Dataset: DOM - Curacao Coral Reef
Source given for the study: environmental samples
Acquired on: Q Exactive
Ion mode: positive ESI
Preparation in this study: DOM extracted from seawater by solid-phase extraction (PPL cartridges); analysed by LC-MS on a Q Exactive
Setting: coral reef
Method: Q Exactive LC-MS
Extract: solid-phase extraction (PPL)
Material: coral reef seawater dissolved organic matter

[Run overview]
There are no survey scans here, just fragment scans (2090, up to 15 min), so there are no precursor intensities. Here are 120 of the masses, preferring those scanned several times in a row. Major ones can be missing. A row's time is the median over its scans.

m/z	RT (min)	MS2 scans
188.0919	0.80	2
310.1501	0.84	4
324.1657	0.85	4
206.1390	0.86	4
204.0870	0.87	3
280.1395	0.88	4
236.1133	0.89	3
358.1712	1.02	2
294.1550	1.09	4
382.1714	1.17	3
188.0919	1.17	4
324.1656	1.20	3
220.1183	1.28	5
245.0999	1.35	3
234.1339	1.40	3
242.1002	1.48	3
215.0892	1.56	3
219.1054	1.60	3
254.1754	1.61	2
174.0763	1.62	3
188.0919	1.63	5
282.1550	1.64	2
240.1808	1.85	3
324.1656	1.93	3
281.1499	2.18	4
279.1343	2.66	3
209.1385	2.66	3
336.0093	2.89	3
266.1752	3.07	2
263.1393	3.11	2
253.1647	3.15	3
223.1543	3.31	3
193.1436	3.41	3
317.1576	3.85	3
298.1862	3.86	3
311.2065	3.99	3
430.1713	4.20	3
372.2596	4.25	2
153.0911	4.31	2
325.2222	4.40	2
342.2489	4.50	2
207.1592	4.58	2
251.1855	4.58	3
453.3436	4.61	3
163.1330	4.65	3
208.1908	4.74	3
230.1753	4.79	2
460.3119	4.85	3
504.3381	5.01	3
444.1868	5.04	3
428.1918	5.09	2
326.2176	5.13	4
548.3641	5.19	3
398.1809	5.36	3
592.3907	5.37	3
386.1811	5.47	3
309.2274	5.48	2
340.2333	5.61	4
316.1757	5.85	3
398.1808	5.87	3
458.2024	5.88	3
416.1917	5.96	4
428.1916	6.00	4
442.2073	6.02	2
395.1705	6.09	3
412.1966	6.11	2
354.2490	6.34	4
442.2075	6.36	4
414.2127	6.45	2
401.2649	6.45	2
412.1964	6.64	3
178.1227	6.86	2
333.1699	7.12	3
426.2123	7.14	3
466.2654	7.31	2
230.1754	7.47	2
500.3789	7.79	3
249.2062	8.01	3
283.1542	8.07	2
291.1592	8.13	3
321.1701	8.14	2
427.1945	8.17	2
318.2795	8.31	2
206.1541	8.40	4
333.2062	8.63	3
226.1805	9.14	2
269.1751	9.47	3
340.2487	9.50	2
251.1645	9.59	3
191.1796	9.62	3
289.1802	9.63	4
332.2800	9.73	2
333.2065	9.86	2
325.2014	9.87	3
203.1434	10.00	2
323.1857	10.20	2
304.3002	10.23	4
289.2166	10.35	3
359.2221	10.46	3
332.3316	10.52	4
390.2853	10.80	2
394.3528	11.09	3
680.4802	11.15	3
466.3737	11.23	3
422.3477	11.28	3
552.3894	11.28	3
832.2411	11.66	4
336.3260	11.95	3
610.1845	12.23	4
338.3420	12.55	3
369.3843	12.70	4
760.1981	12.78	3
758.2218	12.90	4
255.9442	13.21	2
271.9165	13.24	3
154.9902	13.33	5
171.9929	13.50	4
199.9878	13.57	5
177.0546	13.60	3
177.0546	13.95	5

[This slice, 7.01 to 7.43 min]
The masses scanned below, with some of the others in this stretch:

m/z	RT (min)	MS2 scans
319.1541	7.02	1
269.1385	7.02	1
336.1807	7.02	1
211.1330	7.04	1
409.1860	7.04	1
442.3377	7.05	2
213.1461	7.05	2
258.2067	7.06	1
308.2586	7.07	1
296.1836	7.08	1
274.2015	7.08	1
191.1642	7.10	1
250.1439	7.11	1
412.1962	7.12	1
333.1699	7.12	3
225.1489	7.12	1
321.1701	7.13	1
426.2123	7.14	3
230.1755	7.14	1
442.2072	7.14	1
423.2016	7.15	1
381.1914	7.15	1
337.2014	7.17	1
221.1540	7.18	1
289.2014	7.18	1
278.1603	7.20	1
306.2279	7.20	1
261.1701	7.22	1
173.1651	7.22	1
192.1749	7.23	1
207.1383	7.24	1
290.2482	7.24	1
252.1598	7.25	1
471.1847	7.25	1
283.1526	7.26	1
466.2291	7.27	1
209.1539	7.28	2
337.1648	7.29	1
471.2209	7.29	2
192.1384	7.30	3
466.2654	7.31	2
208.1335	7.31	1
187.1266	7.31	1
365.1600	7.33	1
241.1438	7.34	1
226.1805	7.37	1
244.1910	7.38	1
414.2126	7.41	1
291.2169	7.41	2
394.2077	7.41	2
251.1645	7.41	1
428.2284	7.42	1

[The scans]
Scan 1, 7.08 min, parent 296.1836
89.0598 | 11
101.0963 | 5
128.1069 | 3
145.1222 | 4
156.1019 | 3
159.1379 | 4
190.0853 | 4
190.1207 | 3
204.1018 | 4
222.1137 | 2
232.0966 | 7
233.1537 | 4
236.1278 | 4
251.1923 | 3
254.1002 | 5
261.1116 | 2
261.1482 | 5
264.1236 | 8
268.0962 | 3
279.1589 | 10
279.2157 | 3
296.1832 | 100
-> The ion is C14H27NNaO4+. Another ion of the same compound would help confirm this.

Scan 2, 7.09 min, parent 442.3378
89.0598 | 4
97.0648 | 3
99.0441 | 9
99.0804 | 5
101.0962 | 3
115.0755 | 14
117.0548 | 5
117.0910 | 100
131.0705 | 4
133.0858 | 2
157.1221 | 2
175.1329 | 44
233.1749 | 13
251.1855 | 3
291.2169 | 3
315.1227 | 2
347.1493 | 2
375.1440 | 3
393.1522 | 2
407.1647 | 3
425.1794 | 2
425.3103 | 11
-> [M+NH4]+ of C21H44O8, probably PPG (7), CC(O)COC(C)COC(C)COC(C)COC(C)COC(C)COC(C)CO. Class: Organooxygen compounds.
Peaks:
  m/z 99.0441 C5H7O2+
  m/z 99.0804 C6H11O+
  m/z 115.0755 C6H11O2+
  m/z 117.0548 C5H9O3+
  m/z 117.0910 C6H13O2+
  m/z 131.0705 C6H11O3+
  m/z 175.1329 C9H19O3+
  m/z 233.1749 C12H25O4+
  m/z 425.3103 C21H45O8+ (loss of NH3)
Ranked candidates for C21H44O8 [M+NH4]+:
  0.73 PPG (7), CC(O)COC(C)COC(C)COC(C)COC(C)COC(C)COC(C)CO
  0.04 CC(O)COCC(C)OCC(C)OCC(C)OCC(C)OCC(C)OCC(C)O
  0.23 something else

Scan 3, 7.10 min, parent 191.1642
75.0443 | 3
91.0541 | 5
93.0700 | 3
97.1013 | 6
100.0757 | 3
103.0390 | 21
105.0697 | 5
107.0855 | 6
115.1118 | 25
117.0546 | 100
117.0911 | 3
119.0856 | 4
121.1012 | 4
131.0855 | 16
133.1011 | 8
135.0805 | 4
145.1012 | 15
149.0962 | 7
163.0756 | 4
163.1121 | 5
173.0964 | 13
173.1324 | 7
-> Best ion formula, uncertain: C10H23O3+. A better scan would help confirm this. Much of the strong signal is not assigned to this ion.

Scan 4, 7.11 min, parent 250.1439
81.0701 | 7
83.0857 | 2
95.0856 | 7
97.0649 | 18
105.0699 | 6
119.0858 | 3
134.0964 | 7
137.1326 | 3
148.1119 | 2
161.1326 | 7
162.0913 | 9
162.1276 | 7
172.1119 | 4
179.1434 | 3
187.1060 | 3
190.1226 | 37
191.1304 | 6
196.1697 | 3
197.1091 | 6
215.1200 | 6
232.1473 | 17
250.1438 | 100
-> Precursor loses C2H4O2 to 190.1226. Fragments with one fitting formula: 172.1119 C12H14N+, 162.1276 C11H16N+, 161.1326 C12H17+, 148.1119 C10H14N+, 137.1326 C10H17+, 134.0964 C9H12N+, 119.0858 C9H11+, 105.0699 C8H9+, 97.0649 C6H9O+, 95.0856 C7H11+, 83.0857 C6H11+, 81.0701 C6H9+. Formula: undetermined. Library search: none.

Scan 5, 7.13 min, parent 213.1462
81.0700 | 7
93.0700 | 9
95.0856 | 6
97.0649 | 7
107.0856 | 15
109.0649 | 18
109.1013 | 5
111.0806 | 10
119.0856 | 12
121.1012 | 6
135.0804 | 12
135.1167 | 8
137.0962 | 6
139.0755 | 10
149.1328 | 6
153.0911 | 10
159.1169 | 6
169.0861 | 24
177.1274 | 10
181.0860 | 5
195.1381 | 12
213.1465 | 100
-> Best ion formula, uncertain: C10H22NaO3+. Another ion of the same compound would help confirm this.

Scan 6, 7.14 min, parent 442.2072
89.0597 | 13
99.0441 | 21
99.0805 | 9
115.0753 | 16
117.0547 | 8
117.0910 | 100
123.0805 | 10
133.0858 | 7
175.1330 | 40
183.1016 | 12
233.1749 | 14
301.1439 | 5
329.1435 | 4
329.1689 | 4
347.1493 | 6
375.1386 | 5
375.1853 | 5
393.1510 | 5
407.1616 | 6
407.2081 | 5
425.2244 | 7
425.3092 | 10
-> Best ion formula, uncertain: C21H32NO9+.
Peaks:
  m/z 89.0597 C4H9O2+
  m/z 99.0441 C5H7O2+
  m/z 99.0805 C6H11O+
  m/z 115.0753 C6H11O2+
  m/z 117.0547 C5H9O3+
  m/z 117.0910 C6H13O2+
  m/z 123.0805 C8H11O+
  m/z 133.0858 C6H13O3+
  m/z 175.1330 C9H19O3+
  m/z 183.1016 C10H15O3+
  m/z 233.1749 C12H25O4+
  m/z 301.1439 C18H21O4+
  m/z 347.1493 C19H23O6+

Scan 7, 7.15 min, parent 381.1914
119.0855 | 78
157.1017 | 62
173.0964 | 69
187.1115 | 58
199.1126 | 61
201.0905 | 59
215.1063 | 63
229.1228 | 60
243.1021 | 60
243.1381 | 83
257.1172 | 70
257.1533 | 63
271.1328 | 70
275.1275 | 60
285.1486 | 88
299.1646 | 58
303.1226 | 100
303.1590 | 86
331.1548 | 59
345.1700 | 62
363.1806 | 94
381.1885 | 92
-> Best ion formula, uncertain: C20H29O7+.
Peaks:
  m/z 119.0855 C9H11+
  m/z 157.1017 C12H13+
  m/z 173.0964 C12H13O+
  m/z 187.1115 C13H15O+
  m/z 199.1126 C14H15O+
  m/z 201.0905 C13H13O2+
  m/z 215.1063 C14H15O2+
  m/z 229.1228 C15H17O2+
  m/z 243.1381 C16H19O2+
  m/z 257.1533 C17H21O2+
  m/z 271.1328 C17H19O3+
  m/z 275.1275 C16H19O4+
  m/z 285.1486 C18H21O3+
  m/z 299.1646 C19H23O3+
  m/z 303.1226 C17H19O5+
  m/z 303.1590 C18H23O4+ (loss of C2H6O3)
  m/z 331.1548 C19H23O5+
  m/z 345.1700 C20H25O5+ (loss of 2 H2O)
  m/z 363.1806 C20H27O6+ (loss of H2O)
  m/z 381.1885 C20H29O7+ (precursor)

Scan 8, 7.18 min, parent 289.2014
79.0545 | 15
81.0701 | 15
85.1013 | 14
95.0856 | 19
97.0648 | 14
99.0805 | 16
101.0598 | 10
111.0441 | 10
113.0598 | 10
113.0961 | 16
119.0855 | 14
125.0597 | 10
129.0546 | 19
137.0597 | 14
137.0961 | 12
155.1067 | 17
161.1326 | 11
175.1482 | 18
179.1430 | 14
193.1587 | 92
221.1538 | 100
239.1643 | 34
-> Likely formula C15H28O5 ([M+H]+, ion C15H29O5+).
Peaks:
  m/z 79.0545 C6H7+
  m/z 81.0701 C6H9+
  m/z 85.1013 C6H13+
  m/z 95.0856 C7H11+
  m/z 97.0648 C6H9O+
  m/z 99.0805 C6H11O+
  m/z 101.0598 C5H9O2+
  m/z 111.0441 C6H7O2+
  m/z 113.0598 C6H9O2+
  m/z 113.0961 C7H13O+
  m/z 119.0855 C9H11+
  m/z 125.0597 C7H9O2+
  m/z 129.0546 C6H9O3+
  m/z 137.0597 C8H9O2+
  m/z 137.0961 C9H13O+
  m/z 155.1067 C9H15O2+
  m/z 161.1326 C12H17+
  m/z 175.1482 C13H19+
  m/z 179.1430 C12H19O+
  m/z 193.1587 C13H21O+
  m/z 221.1538 C14H21O2+
  m/z 239.1643 C14H23O3+

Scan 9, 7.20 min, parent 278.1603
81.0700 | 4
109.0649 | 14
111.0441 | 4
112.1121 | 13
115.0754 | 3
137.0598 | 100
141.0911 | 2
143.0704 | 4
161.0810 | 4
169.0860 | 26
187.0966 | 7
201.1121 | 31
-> Best ion formula, uncertain: C12H24NO6+.
Peaks:
  m/z 109.0649 C7H9O+
  m/z 111.0441 C6H7O2+
  m/z 112.1121 C7H14N+
  m/z 137.0598 C8H9O2+
  m/z 161.0810 C7H13O4+
  m/z 169.0860 C9H13O3+
  m/z 187.0966 C9H15O4+ (loss of C3H9NO2)
  m/z 201.1121 C10H17O4+ (loss of C2H7NO2)

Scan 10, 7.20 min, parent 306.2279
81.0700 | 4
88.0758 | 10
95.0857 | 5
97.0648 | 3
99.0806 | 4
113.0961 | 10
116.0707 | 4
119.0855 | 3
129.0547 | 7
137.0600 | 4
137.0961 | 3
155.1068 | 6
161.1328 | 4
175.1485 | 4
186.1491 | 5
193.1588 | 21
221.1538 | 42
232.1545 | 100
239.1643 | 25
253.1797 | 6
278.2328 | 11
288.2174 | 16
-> Comes out with scan 8, and the two masses fit one molecule, C15H28O5, as [M+H]+ there and [M+NH4]+ here. That would make the ion C15H32NO5+.
Peaks:
  m/z 88.0758 C4H10NO+
  m/z 95.0857 C7H11+
  m/z 99.0806 C6H11O+
  m/z 113.0961 C7H13O+
  m/z 129.0547 C6H9O3+
  m/z 155.1068 C9H15O2+
  m/z 186.1491 C10H20NO2+
  m/z 193.1588 C13H21O+
  m/z 221.1538 C14H21O2+
  m/z 232.1545 C11H22NO4+ (loss of C4H10O)
  m/z 239.1643 C14H23O3+
  m/z 253.1797 C15H25O3+ (loss of 2 H2O + NH3)
  m/z 278.2328 C14H32NO4+ (loss of CO)
  m/z 288.2174 C15H30NO4+ (loss of H2O)

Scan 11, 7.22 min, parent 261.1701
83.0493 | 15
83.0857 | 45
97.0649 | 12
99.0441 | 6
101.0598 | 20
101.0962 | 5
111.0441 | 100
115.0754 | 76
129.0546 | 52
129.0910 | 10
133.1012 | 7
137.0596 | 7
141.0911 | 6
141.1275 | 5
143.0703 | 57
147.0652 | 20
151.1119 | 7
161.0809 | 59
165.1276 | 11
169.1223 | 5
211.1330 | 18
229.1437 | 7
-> Likely formula C13H24O5 ([M+H]+, ion C13H25O5+).
Peaks:
  m/z 83.0493 C5H7O+
  m/z 83.0857 C6H11+
  m/z 97.0649 C6H9O+
  m/z 99.0441 C5H7O2+
  m/z 101.0598 C5H9O2+
  m/z 101.0962 C6H13O+
  m/z 111.0441 C6H7O2+
  m/z 115.0754 C6H11O2+
  m/z 129.0546 C6H9O3+
  m/z 129.0910 C7H13O2+
  m/z 133.1012 C10H13+
  m/z 137.0596 C8H9O2+
  m/z 141.0911 C8H13O2+
  m/z 141.1275 C9H17O+
  m/z 143.0703 C7H11O3+
  m/z 147.0652 C6H11O4+
  m/z 151.1119 C10H15O+
  m/z 161.0809 C7H13O4+
  m/z 165.1276 C11H17O+
  m/z 169.1223 C10H17O2+ (loss of C3H8O3)
  m/z 211.1330 C12H19O3+
  m/z 229.1437 C12H21O4+ (loss of CH4O)
Ranked candidates for C13H24O5 [M+H]+:
  0.10 6-O-(6-hydroxyhexyl) 1-O-methyl hexanedioate, COC(=O)CCCCC(=O)OCCCCCCO
  0.90 something else

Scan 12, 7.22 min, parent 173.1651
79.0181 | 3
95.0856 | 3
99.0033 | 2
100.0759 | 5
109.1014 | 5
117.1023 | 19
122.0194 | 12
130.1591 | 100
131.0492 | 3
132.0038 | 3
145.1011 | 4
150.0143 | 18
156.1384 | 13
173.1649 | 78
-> Likely formula C9H20N2O ([M+H]+, ion C9H21N2O+). Class: Organic carbonic acids and derivatives.
Peaks:
  m/z 100.0759 C5H10NO+ (loss of C4H11N)
  m/z 109.1014 C8H13+
  m/z 117.1023 C5H13N2O+ (loss of C4H8)
  m/z 130.1591 C8H20N+ (loss of HNCO)
  m/z 156.1384 C9H18NO+ (loss of NH3)
  m/z 173.1649 C9H21N2O+ (precursor)
Ranked candidates for C9H20N2O [M+H]+:
  0.37 1,1-dibutylurea, CCCCN(CCCC)C(N)=O
  0.63 something else

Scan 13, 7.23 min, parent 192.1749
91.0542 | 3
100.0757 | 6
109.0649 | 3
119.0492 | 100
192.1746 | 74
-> Best ion formula, uncertain: C13H22N+.

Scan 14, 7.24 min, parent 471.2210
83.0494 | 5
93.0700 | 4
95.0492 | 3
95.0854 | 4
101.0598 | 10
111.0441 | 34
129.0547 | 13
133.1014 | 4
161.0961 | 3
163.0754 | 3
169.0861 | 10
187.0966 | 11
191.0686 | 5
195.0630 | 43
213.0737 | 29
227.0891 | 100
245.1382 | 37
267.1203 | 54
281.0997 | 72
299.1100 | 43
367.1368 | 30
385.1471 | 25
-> Fragments with one fitting formula: 169.0861 C9H13O3+, 129.0547 C6H9O3+, 111.0441 C6H7O2+, 101.0598 C5H9O2+. Formula candidates: C21H36NaO10+, score 0.25. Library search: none.

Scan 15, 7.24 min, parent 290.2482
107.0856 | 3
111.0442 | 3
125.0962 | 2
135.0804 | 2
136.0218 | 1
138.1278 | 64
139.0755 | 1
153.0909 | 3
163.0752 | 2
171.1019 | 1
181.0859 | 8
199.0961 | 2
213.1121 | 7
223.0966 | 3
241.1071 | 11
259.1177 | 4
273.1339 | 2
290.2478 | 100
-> Best ion formula, uncertain: C19H32NO+. Another ion of the same compound would help confirm this.
Peaks:
  m/z 107.0856 C8H11+
  m/z 138.1278 C9H16N+
  m/z 290.2478 C19H32NO+ (precursor)

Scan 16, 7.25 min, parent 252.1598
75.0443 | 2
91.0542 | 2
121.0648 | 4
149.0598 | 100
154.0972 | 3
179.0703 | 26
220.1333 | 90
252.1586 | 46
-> Likely formula C14H21NO3 ([M+H]+, ion C14H22NO3+). Class: Benzene and substituted derivatives.
Peaks:
  m/z 149.0598 C9H9O2+
  m/z 179.0703 C10H11O3+ (loss of C4H11N)
  m/z 220.1333 C13H18NO2+ (loss of CH4O)
  m/z 252.1586 C14H22NO3+ (precursor)
Ranked candidates for C14H21NO3 [M+H]+:
  0.14 CCN(CC)C(=O)c1cccc(C(OC)OC)c1 (in silico)
  0.04 N,N-diethyl-4-methoxy-3-(methoxymethyl)benzamide, CCN(CC)C(=O)c1ccc(OC)c(COC)c1
  0.82 something else

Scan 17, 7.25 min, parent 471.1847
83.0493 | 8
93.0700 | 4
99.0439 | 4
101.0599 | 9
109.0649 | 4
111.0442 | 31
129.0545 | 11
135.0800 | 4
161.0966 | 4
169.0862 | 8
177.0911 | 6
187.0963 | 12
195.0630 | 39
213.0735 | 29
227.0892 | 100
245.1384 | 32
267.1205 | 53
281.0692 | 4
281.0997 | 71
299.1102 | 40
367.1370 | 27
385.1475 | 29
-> [M+Na]+ of C20H32O11; best candidate, uncertain: CC(O)CC(=O)OC(C)CC(=O)OC(C)CC(=O)OC(C)CC(=O)OC(C)CC(=O)O. A better scan would help confirm this.
Peaks:
  m/z 83.0493 C5H7O+
  m/z 93.0700 C7H9+
  m/z 99.0439 C5H7O2+
  m/z 101.0599 C5H9O2+
  m/z 109.0649 C7H9O+
  m/z 111.0442 C6H7O2+
  m/z 129.0545 C6H9O3+
  m/z 169.0862 C9H13O3+
  m/z 177.0911 C11H13O2+
  m/z 187.0963 C9H15O4+
  m/z 195.0630 C8H12NaO4+
  m/z 213.0735 C8H14NaO5+
  m/z 227.0892 C9H16NaO5+
  m/z 245.1384 C12H21O5+
  m/z 267.1205 C12H20NaO5+
  m/z 281.0997 C12H18NaO6+
  m/z 299.1102 C12H20NaO7+
  m/z 367.1370 C16H24NaO8+
  m/z 385.1475 C16H26NaO9+ (loss of C4H6O2)
Ranked candidates for C20H32O11 [M+Na]+:
  0.65 CC(O)CC(=O)OC(C)CC(=O)OC(C)CC(=O)OC(C)CC(=O)OC(C)CC(=O)O
  0.35 something else

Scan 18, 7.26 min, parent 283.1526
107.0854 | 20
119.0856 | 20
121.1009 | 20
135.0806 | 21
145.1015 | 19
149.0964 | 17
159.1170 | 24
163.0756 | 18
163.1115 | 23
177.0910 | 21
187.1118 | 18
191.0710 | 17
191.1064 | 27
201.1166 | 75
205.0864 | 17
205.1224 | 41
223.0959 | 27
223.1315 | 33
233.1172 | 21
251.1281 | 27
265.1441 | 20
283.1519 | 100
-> Elutes with scan 11, and the two masses fit one molecule, C13H24O5, as [M+H]+ there and [M+Na]+ here. So this ion is probably C13H24NaO5+.
Peaks:
  m/z 107.0854 C8H11+
  m/z 119.0856 C9H11+
  m/z 121.1009 C9H13+
  m/z 135.0806 C9H11O+
  m/z 145.1015 C11H13+
  m/z 149.0964 C10H13O+
  m/z 159.1170 C12H15+
  m/z 163.0756 C10H11O2+
  m/z 163.1115 C11H15O+
  m/z 177.0910 C11H13O2+
  m/z 187.1118 C13H15O+
  m/z 191.1064 C12H15O2+
  m/z 205.1224 C13H17O2+
  m/z 283.1519 C13H24NaO5+ (precursor)

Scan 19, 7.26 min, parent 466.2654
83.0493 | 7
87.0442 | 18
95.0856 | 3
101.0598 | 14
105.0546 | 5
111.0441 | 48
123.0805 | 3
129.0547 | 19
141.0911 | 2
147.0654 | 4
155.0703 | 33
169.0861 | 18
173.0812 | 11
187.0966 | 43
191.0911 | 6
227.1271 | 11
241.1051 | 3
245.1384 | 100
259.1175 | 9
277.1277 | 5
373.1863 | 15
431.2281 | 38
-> Likely formula C21H36O10 ([M+NH4]+, ion C21H40NO10+).
Peaks:
  m/z 83.0493 C5H7O+
  m/z 87.0442 C4H7O2+
  m/z 101.0598 C5H9O2+
  m/z 105.0546 C4H9O3+
  m/z 111.0441 C6H7O2+
  m/z 129.0547 C6H9O3+
  m/z 147.0654 C6H11O4+
  m/z 155.0703 C8H11O3+
  m/z 169.0861 C9H13O3+
  m/z 173.0812 C8H13O4+
  m/z 187.0966 C9H15O4+
  m/z 191.0911 C8H15O5+
  m/z 227.1271 C12H19O4+
  m/z 245.1384 C12H21O5+
  m/z 259.1175 C12H19O6+
  m/z 277.1277 C12H21O7+
  m/z 373.1863 C18H29O8+
  m/z 431.2281 C21H35O9+ (loss of H2O + NH3)

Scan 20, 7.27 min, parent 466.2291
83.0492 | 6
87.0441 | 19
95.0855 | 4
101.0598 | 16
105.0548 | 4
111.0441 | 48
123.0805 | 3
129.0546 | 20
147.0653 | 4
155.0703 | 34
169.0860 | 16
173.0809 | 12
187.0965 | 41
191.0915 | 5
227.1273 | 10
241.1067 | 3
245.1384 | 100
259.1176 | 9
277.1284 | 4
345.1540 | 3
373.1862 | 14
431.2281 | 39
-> Elutes with scan 17, and the two masses fit one molecule, C20H32O11, as [M+Na]+ there and [M+NH4]+ here. So this ion is probably C20H36NO11+.
Peaks:
  m/z 83.0492 C5H7O+
  m/z 87.0441 C4H7O2+
  m/z 101.0598 C5H9O2+
  m/z 105.0548 C4H9O3+
  m/z 111.0441 C6H7O2+
  m/z 129.0546 C6H9O3+
  m/z 147.0653 C6H11O4+
  m/z 155.0703 C8H11O3+
  m/z 169.0860 C9H13O3+
  m/z 173.0809 C8H13O4+
  m/z 187.0965 C9H15O4+
  m/z 191.0915 C8H15O5+
  m/z 227.1273 C12H19O4+
  m/z 245.1384 C12H21O5+
  m/z 259.1176 C12H19O6+
  m/z 373.1862 C18H29O8+ (loss of C2H7NO3)
Ranked candidates for C20H32O11 [M+NH4]+:
  0.36 CC(O)CC(=O)OC(C)CC(=O)OC(C)CC(=O)OC(C)CC(=O)OC(C)CC(=O)O
  0.64 something else

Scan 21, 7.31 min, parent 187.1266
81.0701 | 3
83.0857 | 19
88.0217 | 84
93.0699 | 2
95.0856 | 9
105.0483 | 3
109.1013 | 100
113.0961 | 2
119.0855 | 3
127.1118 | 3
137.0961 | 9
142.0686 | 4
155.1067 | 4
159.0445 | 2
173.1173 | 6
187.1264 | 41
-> Likely formula C9H18N2S ([M+H]+, ion C9H19N2S+).
Peaks:
  m/z 83.0857 C6H11+
  m/z 88.0217 C3H6NS+ (loss of C6H13N)
  m/z 95.0856 C7H11+ (loss of C2H8N2S)
  m/z 109.1013 C8H13+ (loss of CH6N2S)
  m/z 142.0686 C7H12NS+ (loss of C2H7N)
  m/z 187.1264 C9H19N2S+ (precursor)
Ranked candidates for C9H18N2S [M+H]+:
  0.38 3-cyclohexyl-1,1-dimethylthiourea, CN(C)C(=S)NC1CCCCC1
  0.62 something else

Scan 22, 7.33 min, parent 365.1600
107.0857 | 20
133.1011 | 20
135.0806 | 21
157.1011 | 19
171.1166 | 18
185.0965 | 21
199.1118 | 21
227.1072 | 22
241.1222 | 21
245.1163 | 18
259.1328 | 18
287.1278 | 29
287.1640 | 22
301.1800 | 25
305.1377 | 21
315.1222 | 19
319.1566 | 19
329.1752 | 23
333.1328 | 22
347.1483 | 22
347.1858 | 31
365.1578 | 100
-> Likely formula C19H24O7 ([M+H]+, ion C19H25O7+).
Peaks:
  m/z 107.0857 C8H11+
  m/z 133.1011 C10H13+
  m/z 135.0806 C9H11O+
  m/z 157.1011 C12H13+
  m/z 171.1166 C13H15+
  m/z 185.0965 C13H13O+
  m/z 199.1118 C14H15O+
  m/z 227.1072 C15H15O2+
  m/z 241.1222 C16H17O2+
  m/z 245.1163 C15H17O3+
  m/z 259.1328 C16H19O3+
  m/z 287.1278 C17H19O4+ (loss of C2H6O3)
  m/z 287.1640 C18H23O3+ (loss of CH2O4)
  m/z 305.1377 C17H21O5+ (loss of C2H4O2)
  m/z 315.1222 C18H19O5+
  m/z 333.1328 C18H21O6+ (loss of CH4O)
  m/z 347.1483 C19H23O6+ (loss of H2O)
  m/z 365.1578 C19H25O7+ (precursor)

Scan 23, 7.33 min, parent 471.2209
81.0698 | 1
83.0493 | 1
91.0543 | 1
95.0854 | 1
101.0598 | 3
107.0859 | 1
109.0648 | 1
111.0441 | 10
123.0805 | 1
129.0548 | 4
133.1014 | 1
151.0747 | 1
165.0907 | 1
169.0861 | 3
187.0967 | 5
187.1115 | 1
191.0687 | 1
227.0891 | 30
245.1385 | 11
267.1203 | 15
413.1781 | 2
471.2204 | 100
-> Elutes with scan 19, and together they fit one molecule, C21H36O10, as [M+NH4]+ there and [M+Na]+ here. The ion is then C21H36NaO10+.
Peaks:
  m/z 83.0493 C5H7O+
  m/z 101.0598 C5H9O2+
  m/z 111.0441 C6H7O2+
  m/z 129.0548 C6H9O3+
  m/z 169.0861 C9H13O3+
  m/z 187.0967 C9H15O4+
  m/z 191.0687 C9H12NaO3+
  m/z 227.0891 C9H16NaO5+
  m/z 245.1385 C12H21O5+
  m/z 267.1203 C12H20NaO5+
  m/z 413.1781 C18H30NaO9+ (loss of C3H6O)
  m/z 471.2204 C21H36NaO10+ (precursor)

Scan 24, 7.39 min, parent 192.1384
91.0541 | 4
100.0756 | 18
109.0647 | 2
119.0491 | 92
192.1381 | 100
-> Best structure, with high confidence: DEET, CCN(CC)C(=O)c1cccc(C)c1 (C12H17NO, [M+H]+). Class: Benzene and substituted derivatives.
Peaks:
  m/z 91.0541 C7H7+ (*c1cccc(C)c1)
  m/z 100.0756 C5H10NO+ (*C(=O)N(CC)CC)
  m/z 119.0491 C8H7O+ (*C(=O)c1cccc(C)c1)
  m/z 192.1381 C12H18NO+ (precursor)
Ranked candidates for C12H17NO [M+H]+:
  0.94 DEET, CCN(CC)C(=O)c1cccc(C)c1
  0.06 something else

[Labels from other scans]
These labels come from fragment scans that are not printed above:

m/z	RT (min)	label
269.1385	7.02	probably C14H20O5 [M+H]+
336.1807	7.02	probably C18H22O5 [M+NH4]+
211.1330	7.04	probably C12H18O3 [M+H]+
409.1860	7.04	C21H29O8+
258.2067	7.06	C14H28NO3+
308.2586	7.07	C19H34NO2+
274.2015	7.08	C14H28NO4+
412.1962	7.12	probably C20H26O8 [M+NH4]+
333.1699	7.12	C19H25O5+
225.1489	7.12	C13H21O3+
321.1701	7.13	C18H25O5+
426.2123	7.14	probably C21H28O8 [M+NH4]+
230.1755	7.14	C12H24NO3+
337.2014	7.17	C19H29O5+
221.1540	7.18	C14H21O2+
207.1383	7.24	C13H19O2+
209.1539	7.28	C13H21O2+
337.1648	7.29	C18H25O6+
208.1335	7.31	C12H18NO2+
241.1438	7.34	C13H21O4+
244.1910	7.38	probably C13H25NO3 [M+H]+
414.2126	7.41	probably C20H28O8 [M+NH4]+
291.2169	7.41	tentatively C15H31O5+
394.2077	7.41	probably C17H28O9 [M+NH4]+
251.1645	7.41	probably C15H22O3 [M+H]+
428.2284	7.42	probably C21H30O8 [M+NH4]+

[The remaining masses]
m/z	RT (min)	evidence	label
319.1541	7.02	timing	probably [M+H]+ of the molecule that gives 336.1807 (C18H22O5)
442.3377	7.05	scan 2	likely PPG (7), C21H44O8 [M+NH4]+, usually a lab contaminant
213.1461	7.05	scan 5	tentatively C10H22NaO3+
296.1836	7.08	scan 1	probably C14H27NNaO4+
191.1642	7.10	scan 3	tentatively C10H23O3+ (the spectrum may be mixed)
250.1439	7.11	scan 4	unlabelled
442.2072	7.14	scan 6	tentatively C21H32NO9+
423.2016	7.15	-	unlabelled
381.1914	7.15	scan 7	tentatively C20H29O7+
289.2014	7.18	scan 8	probably C15H28O5 [M+H]+
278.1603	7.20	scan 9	tentatively C12H24NO6+
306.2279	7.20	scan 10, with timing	probably [M+NH4]+ of the molecule that gives 289.2014 (C15H28O5)
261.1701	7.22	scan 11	probably C13H24O5 [M+H]+
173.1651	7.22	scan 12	probably C9H20N2O [M+H]+
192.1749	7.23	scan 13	tentatively C13H22N+
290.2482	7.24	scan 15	tentatively C19H32NO+
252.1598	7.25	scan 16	probably C14H21NO3 [M+H]+
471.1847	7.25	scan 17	tentatively CC(O)CC(=O)OC(C)CC(=O)OC(C)CC(=O)OC(C)CC(=O)OC(C)CC(=O)O, C20H32O11 [M+Na]+
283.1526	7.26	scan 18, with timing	probably [M+Na]+ of the molecule that gives 261.1701 (C13H24O5)
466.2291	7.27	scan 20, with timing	probably [M+NH4]+ of the molecule that gives 471.1847 (C20H32O11)
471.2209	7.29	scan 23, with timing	probably [M+Na]+ of the molecule that gives 466.2654 (C21H36O10)
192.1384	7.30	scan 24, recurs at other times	DEET, C12H17NO [M+H]+ (perhaps background, or a peak's tail)
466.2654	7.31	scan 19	probably C21H36O10 [M+NH4]+
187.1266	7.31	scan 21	probably C9H18N2S [M+H]+
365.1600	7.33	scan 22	probably C19H24O7 [M+H]+
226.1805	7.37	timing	probably [M+H-H2O]+ of the molecule that gives 244.1910 (C13H25NO3)

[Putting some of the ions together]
- At 7.02 min, 2 masses probably come from one molecule, C18H22O5: 336.1807 [M+NH4]+ and 319.1541 [M+H]+.
- At 7.18 min, 2 masses probably come from one molecule, C15H28O5: 289.2014 [M+H]+ and 306.2279 [M+NH4]+.
- At 7.22 min, 2 masses probably come from one molecule, C13H24O5: 261.1701 [M+H]+ and 283.1526 [M+Na]+.
- At 7.25 min, 2 masses probably come from one molecule, tentatively CC(O)CC(=O)OC(C)CC(=O)OC(C)CC(=O)OC(C)CC(=O)OC(C)CC(=O)O (C20H32O11): 471.1847 [M+Na]+ and 466.2291 [M+NH4]+.
- At 7.31 min, 2 masses probably come from one molecule, C21H36O10: 466.2654 [M+NH4]+ and 471.2209 [M+Na]+.
- At 7.38 min, 2 masses probably come from one molecule, C13H25NO3: 244.1910 [M+H]+ and 226.1805 [M+H-H2O]+.